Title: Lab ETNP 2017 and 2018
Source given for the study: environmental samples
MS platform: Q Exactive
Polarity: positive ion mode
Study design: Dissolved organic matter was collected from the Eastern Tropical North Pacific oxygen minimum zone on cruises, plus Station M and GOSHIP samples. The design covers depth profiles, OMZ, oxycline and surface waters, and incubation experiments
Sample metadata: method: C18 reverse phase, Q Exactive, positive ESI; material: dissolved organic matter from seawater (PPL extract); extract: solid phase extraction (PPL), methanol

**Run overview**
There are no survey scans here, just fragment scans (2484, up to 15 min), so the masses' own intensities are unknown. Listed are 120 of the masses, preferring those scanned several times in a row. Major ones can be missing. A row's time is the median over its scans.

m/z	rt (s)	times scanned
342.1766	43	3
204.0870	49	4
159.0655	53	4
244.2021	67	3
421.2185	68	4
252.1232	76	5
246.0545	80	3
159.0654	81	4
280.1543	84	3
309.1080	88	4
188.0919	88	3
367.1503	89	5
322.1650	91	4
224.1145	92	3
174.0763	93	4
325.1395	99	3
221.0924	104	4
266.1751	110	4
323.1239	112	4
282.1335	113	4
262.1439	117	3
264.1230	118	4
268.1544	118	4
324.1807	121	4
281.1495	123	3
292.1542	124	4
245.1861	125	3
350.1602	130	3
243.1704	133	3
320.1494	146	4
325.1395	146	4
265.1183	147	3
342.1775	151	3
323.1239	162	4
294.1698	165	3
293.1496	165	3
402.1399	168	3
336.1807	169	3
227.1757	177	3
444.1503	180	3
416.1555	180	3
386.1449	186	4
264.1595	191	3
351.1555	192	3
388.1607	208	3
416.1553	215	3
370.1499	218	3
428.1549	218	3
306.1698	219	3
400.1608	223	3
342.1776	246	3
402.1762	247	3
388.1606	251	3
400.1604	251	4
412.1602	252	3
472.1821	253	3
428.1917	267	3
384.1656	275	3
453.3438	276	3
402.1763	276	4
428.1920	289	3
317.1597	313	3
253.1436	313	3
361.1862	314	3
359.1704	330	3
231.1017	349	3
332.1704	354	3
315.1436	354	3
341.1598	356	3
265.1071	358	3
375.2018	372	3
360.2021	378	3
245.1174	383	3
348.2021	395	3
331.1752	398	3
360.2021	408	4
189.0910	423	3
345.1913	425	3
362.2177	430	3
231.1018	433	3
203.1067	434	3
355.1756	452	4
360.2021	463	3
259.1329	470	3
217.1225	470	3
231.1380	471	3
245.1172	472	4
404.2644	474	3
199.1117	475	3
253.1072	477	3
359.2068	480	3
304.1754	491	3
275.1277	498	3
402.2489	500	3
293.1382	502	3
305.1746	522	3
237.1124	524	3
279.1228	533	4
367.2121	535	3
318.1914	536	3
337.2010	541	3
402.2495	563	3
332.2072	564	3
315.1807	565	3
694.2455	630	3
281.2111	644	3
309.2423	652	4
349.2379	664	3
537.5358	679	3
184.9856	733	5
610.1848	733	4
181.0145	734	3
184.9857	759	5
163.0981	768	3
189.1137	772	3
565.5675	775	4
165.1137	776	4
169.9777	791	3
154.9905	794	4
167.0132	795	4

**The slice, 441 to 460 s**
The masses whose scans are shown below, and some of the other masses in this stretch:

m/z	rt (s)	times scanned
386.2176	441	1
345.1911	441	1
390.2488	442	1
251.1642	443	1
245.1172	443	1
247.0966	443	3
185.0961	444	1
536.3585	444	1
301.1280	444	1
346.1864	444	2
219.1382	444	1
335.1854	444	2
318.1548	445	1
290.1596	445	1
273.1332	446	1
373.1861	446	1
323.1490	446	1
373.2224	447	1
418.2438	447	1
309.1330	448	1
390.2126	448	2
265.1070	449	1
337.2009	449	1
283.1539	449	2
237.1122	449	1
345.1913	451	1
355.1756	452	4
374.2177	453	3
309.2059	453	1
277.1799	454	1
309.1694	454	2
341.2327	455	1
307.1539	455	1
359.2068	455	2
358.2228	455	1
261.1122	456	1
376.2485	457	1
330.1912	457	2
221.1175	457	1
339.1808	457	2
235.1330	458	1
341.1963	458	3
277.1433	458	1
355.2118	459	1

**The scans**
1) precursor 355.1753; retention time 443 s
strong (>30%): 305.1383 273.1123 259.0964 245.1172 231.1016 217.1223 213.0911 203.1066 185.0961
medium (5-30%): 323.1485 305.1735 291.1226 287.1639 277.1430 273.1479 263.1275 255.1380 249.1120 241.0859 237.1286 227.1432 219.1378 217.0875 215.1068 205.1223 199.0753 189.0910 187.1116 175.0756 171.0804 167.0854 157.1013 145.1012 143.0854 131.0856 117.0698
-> Ion C18H27O7+, likely [M+H]+ of C18H26O7; structure open. Confidence 0.93.
Peak formulas, by exact mass: 117.0698: C9H9+; 131.0856: C10H11+; 143.0854: C11H11+; 145.1012: C11H13+; 157.1013: C12H13+; 167.0854: C13H11+; 171.0804: C12H11O+; 175.0756: C11H11O2+; 185.0961: C13H13O+; 187.1116: C13H15O+; 189.0910: C12H13O2+; 203.1066: C13H15O2+; 205.1223: C13H17O2+; 217.1223: C14H17O2+; 219.1378: C14H19O2+; 227.1432: C16H19O+; 241.0859: C15H13O3+; 245.1172: C15H17O3+; 249.1120: C14H17O4+; 255.1380: C17H19O2+; 259.0964: C15H15O4+; 263.1275: C15H19O4+ (C3H8O3 lost); 273.1123: C16H17O4+; 273.1479: C17H21O3+; 277.1430: C16H21O4+ (C2H6O3 lost); 291.1226: C16H19O5+; 305.1383: C17H21O5+; 323.1485: C17H23O6+ (CH4O lost)

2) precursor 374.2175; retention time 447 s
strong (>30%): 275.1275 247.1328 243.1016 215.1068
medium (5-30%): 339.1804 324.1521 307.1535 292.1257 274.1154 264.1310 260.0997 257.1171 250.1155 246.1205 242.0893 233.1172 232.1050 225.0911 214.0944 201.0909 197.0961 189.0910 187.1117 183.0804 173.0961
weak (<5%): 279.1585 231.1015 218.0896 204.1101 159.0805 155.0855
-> Ion C18H32NO7+, likely [M+NH4]+ of C18H28O7; structure open. Confidence 0.98.
Peak formulas, by exact mass: 155.0855: C12H11+; 159.0805: C11H11O+; 173.0961: C12H13O+; 183.0804: C13H11O+; 187.1117: C13H15O+; 189.0910: C12H13O2+; 197.0961: C14H13O+; 201.0909: C13H13O2+; 243.1016: C15H15O3+; 247.1328: C15H19O3+; 257.1171: C16H17O3+; 275.1275: C16H19O4+; 279.1585: C16H23O4+; 307.1535: C17H23O5+; 339.1804: C18H27O6+ (H2O + NH3 lost)

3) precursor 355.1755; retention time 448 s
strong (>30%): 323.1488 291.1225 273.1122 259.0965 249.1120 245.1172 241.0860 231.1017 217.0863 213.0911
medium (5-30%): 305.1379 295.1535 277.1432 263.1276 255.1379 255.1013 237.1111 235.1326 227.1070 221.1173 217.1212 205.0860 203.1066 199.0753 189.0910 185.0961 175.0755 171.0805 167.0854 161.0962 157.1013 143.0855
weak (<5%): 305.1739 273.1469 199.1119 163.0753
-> Ion C18H27O7+, likely [M+H]+ of C18H26O7; structure open. Confidence 0.94.
Peak formulas, by exact mass: 143.0855: C11H11+; 157.1013: C12H13+; 161.0962: C11H13O+; 163.0753: C10H11O2+; 167.0854: C13H11+; 171.0805: C12H11O+; 175.0755: C11H11O2+; 185.0961: C13H13O+; 189.0910: C12H13O2+; 203.1066: C13H15O2+; 205.0860: C12H13O3+; 221.1173: C13H17O3+; 227.1070: C15H15O2+; 235.1326: C14H19O3+; 241.0860: C15H13O3+; 245.1172: C15H17O3+; 249.1120: C14H17O4+; 255.1013: C16H15O3+; 255.1379: C17H19O2+; 259.0965: C15H15O4+; 263.1276: C15H19O4+ (C3H8O3 lost); 273.1122: C16H17O4+; 277.1432: C16H21O4+ (C2H6O3 lost); 291.1225: C16H19O5+; 295.1535: C16H23O5+ (C2H4O2 lost); 305.1379: C17H21O5+; 323.1488: C17H23O6+ (CH4O lost)

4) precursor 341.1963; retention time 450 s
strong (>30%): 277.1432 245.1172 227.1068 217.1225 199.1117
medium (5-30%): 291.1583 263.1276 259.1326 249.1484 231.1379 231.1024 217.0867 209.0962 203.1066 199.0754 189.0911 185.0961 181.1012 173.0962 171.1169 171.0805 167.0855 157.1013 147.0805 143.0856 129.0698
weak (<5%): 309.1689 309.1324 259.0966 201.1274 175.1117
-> Ion C18H29O6+, likely [M+H]+ of C18H28O6; structure open. Confidence 0.98.
Peak formulas, by exact mass: 129.0698: C10H9+; 143.0856: C11H11+; 147.0805: C10H11O+; 157.1013: C12H13+; 167.0855: C13H11+; 171.0805: C12H11O+; 171.1169: C13H15+; 173.0962: C12H13O+; 175.1117: C12H15O+; 181.1012: C14H13+; 185.0961: C13H13O+; 209.0962: C15H13O+; 227.1068: C15H15O2+; 231.1379: C15H19O2+; 245.1172: C15H17O3+; 249.1484: C15H21O3+ (C3H8O3 lost); 259.1326: C16H19O3+; 263.1276: C15H19O4+; 277.1432: C16H21O4+; 291.1583: C17H23O4+; 309.1689: C17H25O5+ (CH4O lost)

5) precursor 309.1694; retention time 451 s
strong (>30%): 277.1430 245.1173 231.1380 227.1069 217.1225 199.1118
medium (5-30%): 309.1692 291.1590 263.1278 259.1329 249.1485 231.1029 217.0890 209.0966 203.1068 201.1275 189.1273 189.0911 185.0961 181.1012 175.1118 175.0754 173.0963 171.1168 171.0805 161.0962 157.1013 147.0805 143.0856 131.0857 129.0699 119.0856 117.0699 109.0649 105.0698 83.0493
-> Ion formula C17H25O5+; adduct and structure open. Confidence 1.00.
Peak formulas, by exact mass: 83.0493: C5H7O+; 105.0698: C8H9+; 109.0649: C7H9O+; 117.0699: C9H9+; 119.0856: C9H11+; 129.0699: C10H9+; 131.0857: C10H11+; 143.0856: C11H11+; 147.0805: C10H11O+; 157.1013: C12H13+; 161.0962: C11H13O+; 171.1168: C13H15+; 173.0963: C12H13O+; 175.0754: C11H11O2+; 175.1118: C12H15O+; 181.1012: C14H13+; 189.0911: C12H13O2+; 189.1273: C13H17O+; 199.1118: C14H15O+; 201.1275: C14H17O+; 203.1068: C13H15O2+; 209.0966: C15H13O+; 217.1225: C14H17O2+ (C3H8O3 lost); 227.1069: C15H15O2+; 231.1380: C15H19O2+ (C2H6O3 lost); 245.1173: C15H17O3+; 249.1485: C15H21O3+ (C2H4O2 lost); 259.1329: C16H19O3+; 263.1278: C15H19O4+ (C2H6O lost); 277.1430: C16H21O4+ (CH4O lost); 291.1590: C17H23O4+ (H2O lost); 309.1692: precursor

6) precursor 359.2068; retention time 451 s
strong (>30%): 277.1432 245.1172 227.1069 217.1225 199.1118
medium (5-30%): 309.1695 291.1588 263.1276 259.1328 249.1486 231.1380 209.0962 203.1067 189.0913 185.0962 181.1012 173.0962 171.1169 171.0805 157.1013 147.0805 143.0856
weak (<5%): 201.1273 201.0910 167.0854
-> Ion C18H31O7+, likely [M+H]+ of C18H30O7; structure open. Confidence 0.94.
Peak formulas, by exact mass: 143.0856: C11H11+; 147.0805: C10H11O+; 157.1013: C12H13+; 167.0854: C13H11+; 171.0805: C12H11O+; 171.1169: C13H15+; 173.0962: C12H13O+; 181.1012: C14H13+; 185.0962: C13H13O+; 189.0913: C12H13O2+; 227.1069: C15H15O2+; 231.1380: C15H19O2+; 245.1172: C15H17O3+; 249.1486: C15H21O3+; 259.1328: C16H19O3+; 263.1276: C15H19O4+; 277.1432: C16H21O4+; 291.1588: C17H23O4+; 309.1695: C17H25O5+

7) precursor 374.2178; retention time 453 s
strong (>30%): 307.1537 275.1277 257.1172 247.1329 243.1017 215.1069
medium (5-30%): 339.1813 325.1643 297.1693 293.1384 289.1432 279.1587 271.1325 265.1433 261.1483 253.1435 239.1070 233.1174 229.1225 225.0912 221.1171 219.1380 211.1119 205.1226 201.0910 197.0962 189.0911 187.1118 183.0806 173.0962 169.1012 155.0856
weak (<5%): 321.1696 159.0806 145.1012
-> Ion C18H32NO7+, likely [M+NH4]+ of C18H28O7; structure open. Confidence 0.97.
Peak formulas, by exact mass: 145.1012: C11H13+; 155.0856: C12H11+; 159.0806: C11H11O+; 169.1012: C13H13+; 173.0962: C12H13O+; 183.0806: C13H11O+; 187.1118: C13H15O+; 189.0911: C12H13O2+; 197.0962: C14H13O+; 201.0910: C13H13O2+; 205.1226: C13H17O2+; 211.1119: C15H15O+; 229.1225: C15H17O2+; 243.1017: C15H15O3+; 247.1329: C15H19O3+; 253.1435: C14H21O4+; 257.1172: C16H17O3+; 261.1483: C16H21O3+; 265.1433: C15H21O4+; 271.1325: C17H19O3+; 275.1277: C16H19O4+; 279.1587: C16H23O4+; 289.1432: C17H21O4+; 293.1384: C16H21O5+; 297.1693: C16H25O5+ (C2H7NO2 lost); 307.1537: C17H23O5+; 321.1696: C18H25O5+ (2 H2O + NH3 lost); 325.1643: C17H25O6+; 339.1813: C18H27O6+ (H2O + NH3 lost)

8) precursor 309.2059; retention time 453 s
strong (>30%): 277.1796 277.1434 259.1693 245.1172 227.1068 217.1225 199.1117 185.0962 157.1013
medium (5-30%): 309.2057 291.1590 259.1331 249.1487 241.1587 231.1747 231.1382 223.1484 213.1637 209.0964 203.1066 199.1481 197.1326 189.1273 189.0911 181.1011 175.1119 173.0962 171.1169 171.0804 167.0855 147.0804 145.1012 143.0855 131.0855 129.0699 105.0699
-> Neutral losses: CH4O to 277.1796. By mass alone: 145.1012 C11H13+, 131.0855 C10H11+, 105.0699 C8H9+. Formula: undetermined. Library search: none.

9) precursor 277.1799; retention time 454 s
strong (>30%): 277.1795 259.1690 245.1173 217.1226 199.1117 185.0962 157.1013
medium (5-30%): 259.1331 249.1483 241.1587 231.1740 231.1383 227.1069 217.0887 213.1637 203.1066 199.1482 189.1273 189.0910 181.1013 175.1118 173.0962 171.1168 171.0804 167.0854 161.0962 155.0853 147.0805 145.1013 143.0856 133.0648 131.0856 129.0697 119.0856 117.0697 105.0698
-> Ion formula C17H25O3+; adduct and structure open. Confidence 0.99.
Peak formulas, by exact mass: 105.0698: C8H9+; 117.0697: C9H9+; 119.0856: C9H11+; 129.0697: C10H9+; 131.0856: C10H11+; 133.0648: C9H9O+; 143.0856: C11H11+; 145.1013: C11H13+; 147.0805: C10H11O+; 157.1013: C12H13+; 161.0962: C11H13O+; 171.1168: C13H15+; 173.0962: C12H13O+; 175.1118: C12H15O+; 181.1013: C14H13+; 189.0910: C12H13O2+ (C5H12O lost); 189.1273: C13H17O+ (C4H8O2 lost); 199.1117: C14H15O+; 199.1482: C15H19+ (C2H6O3 lost); 203.1066: C13H15O2+ (C4H10O lost); 213.1637: C16H21+ (CH2O2 + H2O lost); 217.1226: C14H17O2+ (C3H8O lost); 231.1383: C15H19O2+ (C2H6O lost); 231.1740: C16H23O+ (CH2O2 lost); 241.1587: C17H21O+ (2 H2O lost); 249.1483: C15H21O3+ (C2H4 lost); 259.1690: C17H23O2+ (H2O lost); 277.1795: precursor
Candidates for C17H26O4 [M+H-H2O]+, with the chance of each: 12% CCC(O)C=CC1CCC(=O)C1CC=CCCCC(=O)O; 5% CCCC(O)C=CC1CCC(=O)C1CC=CCCC(=O)O; 83% something else

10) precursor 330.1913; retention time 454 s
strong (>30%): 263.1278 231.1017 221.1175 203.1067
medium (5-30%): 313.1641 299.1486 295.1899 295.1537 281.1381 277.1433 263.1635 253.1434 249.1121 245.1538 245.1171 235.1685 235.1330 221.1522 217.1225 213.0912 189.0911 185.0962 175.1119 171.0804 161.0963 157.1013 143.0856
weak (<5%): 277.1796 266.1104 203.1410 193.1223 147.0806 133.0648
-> Ion C16H28NO6+, likely [M+NH4]+ of C16H24O6; structure open. Confidence 0.98.
Peak formulas, by exact mass: 133.0648: C9H9O+; 143.0856: C11H11+; 147.0806: C10H11O+; 157.1013: C12H13+; 161.0963: C11H13O+; 171.0804: C12H11O+; 175.1119: C12H15O+; 185.0962: C13H13O+; 193.1223: C12H17O2+; 203.1067: C13H15O2+; 213.0912: C14H13O2+; 217.1225: C14H17O2+; 221.1175: C13H17O3+; 231.1017: C14H15O3+; 235.1330: C14H19O3+; 235.1685: C15H23O2+ (CH5NO4 lost); 245.1171: C15H17O3+; 249.1121: C14H17O4+; 253.1434: C14H21O4+ (C2H7NO2 lost); 263.1278: C15H19O4+; 277.1433: C16H21O4+ (2 H2O + NH3 lost); 281.1381: C15H21O5+; 295.1537: C16H23O5+ (H2O + NH3 lost); 299.1486: C15H23O6+ (CH5N lost); 313.1641: C16H25O6+ (NH3 lost)

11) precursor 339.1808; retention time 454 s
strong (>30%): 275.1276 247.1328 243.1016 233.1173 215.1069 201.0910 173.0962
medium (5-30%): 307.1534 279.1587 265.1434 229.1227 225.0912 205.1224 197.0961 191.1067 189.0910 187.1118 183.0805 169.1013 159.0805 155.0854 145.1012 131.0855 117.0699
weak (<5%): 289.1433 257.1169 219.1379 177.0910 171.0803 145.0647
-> Ion C18H27O6+, likely [M+H]+ of C18H26O6; structure open. Confidence 0.91.
Peak formulas, by exact mass: 117.0699: C9H9+; 131.0855: C10H11+; 145.0647: C10H9O+; 145.1012: C11H13+; 155.0854: C12H11+; 159.0805: C11H11O+; 169.1013: C13H13+; 171.0803: C12H11O+; 173.0962: C12H13O+; 177.0910: C11H13O2+; 183.0805: C13H11O+; 187.1118: C13H15O+; 189.0910: C12H13O2+; 191.1067: C12H15O2+; 205.1224: C13H17O2+; 219.1379: C14H19O2+; 225.0912: C15H13O2+; 229.1227: C15H17O2+; 233.1173: C14H17O3+; 243.1016: C15H15O3+; 247.1328: C15H19O3+ (C3H8O3 lost); 257.1169: C16H17O3+; 265.1434: C15H21O4+ (C3H6O2 lost); 275.1276: C16H19O4+; 279.1587: C16H23O4+ (C2H4O2 lost); 289.1433: C17H21O4+; 307.1534: C17H23O5+ (CH4O lost)

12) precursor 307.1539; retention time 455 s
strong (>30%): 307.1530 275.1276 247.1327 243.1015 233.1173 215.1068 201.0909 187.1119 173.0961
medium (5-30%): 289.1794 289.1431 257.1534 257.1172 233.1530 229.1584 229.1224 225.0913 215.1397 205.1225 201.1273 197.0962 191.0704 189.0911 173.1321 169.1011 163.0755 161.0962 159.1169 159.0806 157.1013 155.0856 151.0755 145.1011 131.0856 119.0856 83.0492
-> Ion formula C17H23O5+; adduct and structure open. Confidence 1.00.
Peak formulas, by exact mass: 83.0492: C5H7O+; 119.0856: C9H11+; 131.0856: C10H11+; 145.1011: C11H13+; 151.0755: C9H11O2+; 155.0856: C12H11+; 157.1013: C12H13+; 159.0806: C11H11O+; 159.1169: C12H15+; 161.0962: C11H13O+; 163.0755: C10H11O2+; 169.1011: C13H13+; 173.0961: C12H13O+; 173.1321: C13H17+; 187.1119: C13H15O+; 189.0911: C12H13O2+; 191.0704: C11H11O3+; 197.0962: C14H13O+; 201.0909: C13H13O2+; 201.1273: C14H17O+; 205.1225: C13H17O2+; 215.1068: C14H15O2+ (C3H8O3 lost); 225.0913: C15H13O2+; 229.1224: C15H17O2+ (C2H6O3 lost); 229.1584: C16H21O+ (CH2O4 lost); 233.1173: C14H17O3+ (C3H6O2 lost); 233.1530: C15H21O2+ (C2H2O3 lost); 243.1015: C15H15O3+; 247.1327: C15H19O3+ (C2H4O2 lost); 257.1172: C16H17O3+; 275.1276: C16H19O4+ (CH4O lost); 289.1431: C17H21O4+ (H2O lost); 307.1530: precursor

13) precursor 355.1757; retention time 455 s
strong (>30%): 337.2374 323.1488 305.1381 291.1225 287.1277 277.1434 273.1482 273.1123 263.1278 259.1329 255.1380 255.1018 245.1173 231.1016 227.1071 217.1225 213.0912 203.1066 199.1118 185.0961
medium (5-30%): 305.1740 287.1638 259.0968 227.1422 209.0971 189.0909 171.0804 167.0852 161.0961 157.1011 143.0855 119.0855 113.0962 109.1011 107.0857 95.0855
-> Ion C18H27O7+, likely [M+H]+ of C18H26O7; structure open. Confidence 0.98. Class: Prenol lipids.
Peak formulas, by exact mass: 95.0855: C7H11+; 107.0857: C8H11+; 109.1011: C8H13+; 113.0962: C7H13O+; 119.0855: C9H11+; 143.0855: C11H11+; 157.1011: C12H13+; 161.0961: C11H13O+; 167.0852: C13H11+; 171.0804: C12H11O+; 185.0961: C13H13O+; 189.0909: C12H13O2+; 203.1066: C13H15O2+; 209.0971: C15H13O+; 217.1225: C14H17O2+; 227.1071: C15H15O2+; 227.1422: C16H19O+; 245.1173: C15H17O3+; 255.1018: C16H15O3+; 255.1380: C17H19O2+; 259.0968: C15H15O4+; 259.1329: C16H19O3+; 263.1278: C15H19O4+ (C3H8O3 lost); 273.1123: C16H17O4+; 273.1482: C17H21O3+; 277.1434: C16H21O4+ (C2H6O3 lost); 287.1277: C17H19O4+; 291.1225: C16H19O5+; 305.1381: C17H21O5+; 323.1488: C17H23O6+ (CH4O lost)

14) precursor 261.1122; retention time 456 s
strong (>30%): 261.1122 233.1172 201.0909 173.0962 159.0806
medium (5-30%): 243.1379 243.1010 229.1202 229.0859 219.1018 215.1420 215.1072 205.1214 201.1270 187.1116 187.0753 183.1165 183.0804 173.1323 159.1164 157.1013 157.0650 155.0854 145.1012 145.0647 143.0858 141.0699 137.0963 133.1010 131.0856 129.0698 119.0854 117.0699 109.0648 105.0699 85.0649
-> Ion formula C15H17O4+; adduct and structure open. Confidence 1.00.
Peak formulas, by exact mass: 85.0649: C5H9O+; 105.0699: C8H9+; 109.0648: C7H9O+; 117.0699: C9H9+; 119.0854: C9H11+; 129.0698: C10H9+; 131.0856: C10H11+; 133.1010: C10H13+; 137.0963: C9H13O+; 141.0699: C11H9+; 143.0858: C11H11+; 145.0647: C10H9O+; 145.1012: C11H13+; 155.0854: C12H11+; 157.0650: C11H9O+; 157.1013: C12H13+; 159.0806: C11H11O+; 159.1164: C12H15+; 173.0962: C12H13O+ (C3H4O3 lost); 173.1323: C13H17+ (C2O4 lost); 183.0804: C13H11O+ (C2H6O3 lost); 183.1165: C14H15+ (CH2O4 lost); 187.0753: C12H11O2+ (C3H6O2 lost); 187.1116: C13H15O+ (C2H2O3 lost); 201.0909: C13H13O2+ (C2H4O2 lost); 205.1214: C13H17O2+ (C2O2 lost); 215.1072: C14H15O2+ (CH2O2 lost); 219.1018: C13H15O3+ (C2H2O lost); 229.0859: C14H13O3+ (CH4O lost); 233.1172: C14H17O3+ (CO lost); 243.1010: C15H15O3+ (H2O lost); 261.1122: precursor

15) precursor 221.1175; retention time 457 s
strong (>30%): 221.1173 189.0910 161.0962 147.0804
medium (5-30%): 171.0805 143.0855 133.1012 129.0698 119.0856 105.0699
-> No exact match. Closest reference: Methyl jasmonate, CCC=CCC1C(=O)CCC1CC(=O)OC ([M+H-H2O]+ 207.1380), shifted by +13.9793 (+O -H2). Ion formula C13H17O3+. Likely change: CH2 oxidized to a carbonyl. The link is tentative.
Peak formulas, by exact mass: 105.0699: C8H9+; 119.0856: C9H11+; 129.0698: C10H9+ (C3H8O3 lost); 133.1012: C10H13+ (C3H4O3 lost); 147.0804: C10H11O+ (C3H6O2 lost); 161.0962: C11H13O+ (C2H4O2 lost); 171.0805: C12H11O+; 189.0910: C12H13O2+ (CH4O lost); 221.1173: precursor

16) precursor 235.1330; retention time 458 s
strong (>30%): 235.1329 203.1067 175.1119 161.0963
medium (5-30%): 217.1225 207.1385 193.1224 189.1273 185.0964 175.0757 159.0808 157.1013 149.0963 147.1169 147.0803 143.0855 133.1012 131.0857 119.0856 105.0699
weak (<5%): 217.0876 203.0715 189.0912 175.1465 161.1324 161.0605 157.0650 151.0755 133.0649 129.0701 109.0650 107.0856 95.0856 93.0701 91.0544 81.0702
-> Ion formula C14H19O3+; adduct and structure open. Confidence 1.00.
Peak formulas, by exact mass: 81.0702: C6H9+; 91.0544: C7H7+; 93.0701: C7H9+; 95.0856: C7H11+; 105.0699: C8H9+; 107.0856: C8H11+; 109.0650: C7H9O+; 119.0856: C9H11+; 129.0701: C10H9+; 131.0857: C10H11+; 133.0649: C9H9O+; 133.1012: C10H13+; 143.0855: C11H11+ (C3H8O3 lost); 147.0803: C10H11O+ (C4H8O2 lost); 147.1169: C11H15+ (C3H4O3 lost); 149.0963: C10H13O+ (C4H6O2 lost); 151.0755: C9H11O2+ (C5H8O lost); 157.0650: C11H9O+; 157.1013: C12H13+ (C2H6O3 lost); 159.0808: C11H11O+ (C3H8O2 lost); 161.0605: C10H9O2+ (C4H10O lost); 161.0963: C11H13O+ (C3H6O2 lost); 161.1324: C12H17+ (C2H2O3 lost); 175.0757: C11H11O2+ (C3H8O lost); 175.1119: C12H15O+ (C2H4O2 lost); 185.0964: C13H13O+; 189.0912: C12H13O2+ (C2H6O lost); 189.1273: C13H17O+ (CH2O2 lost); 193.1224: C12H17O2+ (C2H2O lost); 203.1067: C13H15O2+ (CH4O lost); 207.1385: C13H19O2+ (CO lost); 217.1225: C14H17O2+ (H2O lost); 235.1329: precursor

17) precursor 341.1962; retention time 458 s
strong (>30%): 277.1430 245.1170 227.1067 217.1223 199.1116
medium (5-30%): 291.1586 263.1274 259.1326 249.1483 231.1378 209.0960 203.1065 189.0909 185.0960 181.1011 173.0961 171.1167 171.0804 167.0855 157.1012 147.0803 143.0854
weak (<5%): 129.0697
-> Ion C18H29O6+, likely [M+H]+ of C18H28O6; structure open. Confidence 0.98.
Peak formulas, by exact mass: 129.0697: C10H9+; 143.0854: C11H11+; 147.0803: C10H11O+; 157.1012: C12H13+; 167.0855: C13H11+; 171.0804: C12H11O+; 171.1167: C13H15+; 173.0961: C12H13O+; 181.1011: C14H13+; 185.0960: C13H13O+; 209.0960: C15H13O+; 227.1067: C15H15O2+; 231.1378: C15H19O2+; 245.1170: C15H17O3+; 249.1483: C15H21O3+ (C3H8O3 lost); 259.1326: C16H19O3+; 263.1274: C15H19O4+; 277.1430: C16H21O4+; 291.1586: C17H23O4+

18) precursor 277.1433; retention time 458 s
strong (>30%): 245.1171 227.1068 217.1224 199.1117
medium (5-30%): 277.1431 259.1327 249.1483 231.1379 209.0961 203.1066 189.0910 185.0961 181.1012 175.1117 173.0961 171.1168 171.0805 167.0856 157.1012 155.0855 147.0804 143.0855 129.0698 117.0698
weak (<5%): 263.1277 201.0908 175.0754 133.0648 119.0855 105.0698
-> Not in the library, but it fragments like Psilostachyin B (C=C1C(=O)OC2C1CCC(C)=C1CCC(=O)OC12C) offset by +14.0157 = +CH2. Likely C16H20O4, observed as [M+H]+. Treat the relationship as a lead only.
Peak formulas, by exact mass: 105.0698: C8H9+; 117.0698: C9H9+; 119.0855: C9H11+; 129.0698: C10H9+; 133.0648: C9H9O+; 143.0855: C11H11+; 147.0804: C10H11O+; 155.0855: C12H11+; 157.1012: C12H13+; 171.1168: C13H15+; 175.0754: C11H11O2+; 175.1117: C12H15O+; 181.1012: C14H13+; 185.0961: C13H13O+ (C3H8O3 lost); 189.0910: C12H13O2+ (C4H8O2 lost); 199.1117: C14H15O+ (C2H6O3 lost); 201.0908: C13H13O2+ (C3H8O2 lost); 203.1066: C13H15O2+ (C3H6O2 lost); 217.1224: C14H17O2+ (C2H4O2 lost); 227.1068: C15H15O2+; 231.1379: C15H19O2+ (CH2O2 lost); 245.1171: C15H17O3+ (CH4O lost); 259.1327: C16H19O3+ (H2O lost); 263.1277: C15H19O4+ (CH2 lost); 277.1431: precursor

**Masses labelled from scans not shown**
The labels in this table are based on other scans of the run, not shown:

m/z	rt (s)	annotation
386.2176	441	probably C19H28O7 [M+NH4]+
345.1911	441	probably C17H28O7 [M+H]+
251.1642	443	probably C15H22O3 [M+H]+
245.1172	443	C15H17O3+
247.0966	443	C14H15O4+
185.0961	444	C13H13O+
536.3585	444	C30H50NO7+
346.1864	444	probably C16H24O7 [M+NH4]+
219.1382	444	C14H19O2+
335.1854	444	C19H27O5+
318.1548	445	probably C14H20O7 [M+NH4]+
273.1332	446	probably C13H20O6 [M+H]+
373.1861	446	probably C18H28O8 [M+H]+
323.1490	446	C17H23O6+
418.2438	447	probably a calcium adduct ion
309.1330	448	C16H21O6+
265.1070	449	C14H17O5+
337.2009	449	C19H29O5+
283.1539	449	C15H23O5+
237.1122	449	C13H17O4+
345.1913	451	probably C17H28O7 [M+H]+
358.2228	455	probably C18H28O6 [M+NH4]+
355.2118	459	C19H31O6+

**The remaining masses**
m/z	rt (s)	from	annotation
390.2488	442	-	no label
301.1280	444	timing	probably [M+H]+ of the molecule that gives 318.1548 (C14H20O7)
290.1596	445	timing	probably [M+NH4]+ of the molecule that gives 273.1332 (C13H20O6)
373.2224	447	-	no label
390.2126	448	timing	probably [M+NH4]+ of the molecule that gives 373.1861 (C18H28O8)
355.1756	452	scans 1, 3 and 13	probably C18H26O7 [M+H]+
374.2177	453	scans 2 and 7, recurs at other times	probably C18H28O7 [M+NH4]+ (perhaps background, or a peak's tail)
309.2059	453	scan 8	no label
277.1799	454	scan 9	C17H25O3+
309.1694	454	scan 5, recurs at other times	C17H25O5+ (perhaps background, or a peak's tail)
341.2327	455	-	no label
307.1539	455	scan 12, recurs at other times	C17H23O5+ (perhaps background, or a peak's tail)
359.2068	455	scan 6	probably C18H30O7 [M+H]+
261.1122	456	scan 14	C15H17O4+
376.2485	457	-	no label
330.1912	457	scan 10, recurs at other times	probably C16H24O6 [M+NH4]+ (perhaps background, or a peak's tail)
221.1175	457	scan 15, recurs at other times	C13H17O3+ (perhaps background, or a peak's tail)
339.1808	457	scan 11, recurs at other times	probably C18H26O6 [M+H]+ (perhaps background, or a peak's tail)
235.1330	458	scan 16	C14H19O3+
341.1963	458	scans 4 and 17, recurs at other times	probably C18H28O6 [M+H]+ (perhaps background, or a peak's tail)
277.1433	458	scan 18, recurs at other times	probably C16H20O4 [M+H]+ (perhaps background, or a peak's tail)

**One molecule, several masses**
- At 445 s, 2 masses probably come from one molecule, C14H20O7: 318.1548 [M+NH4]+ and 301.1280 [M+H]+.
- At 446 s, 2 masses probably come from one molecule, C13H20O6: 273.1332 [M+H]+ and 290.1596 [M+NH4]+.
- At 446 s, 2 masses probably come from one molecule, C18H28O8: 373.1861 [M+H]+ and 390.2126 [M+NH4]+.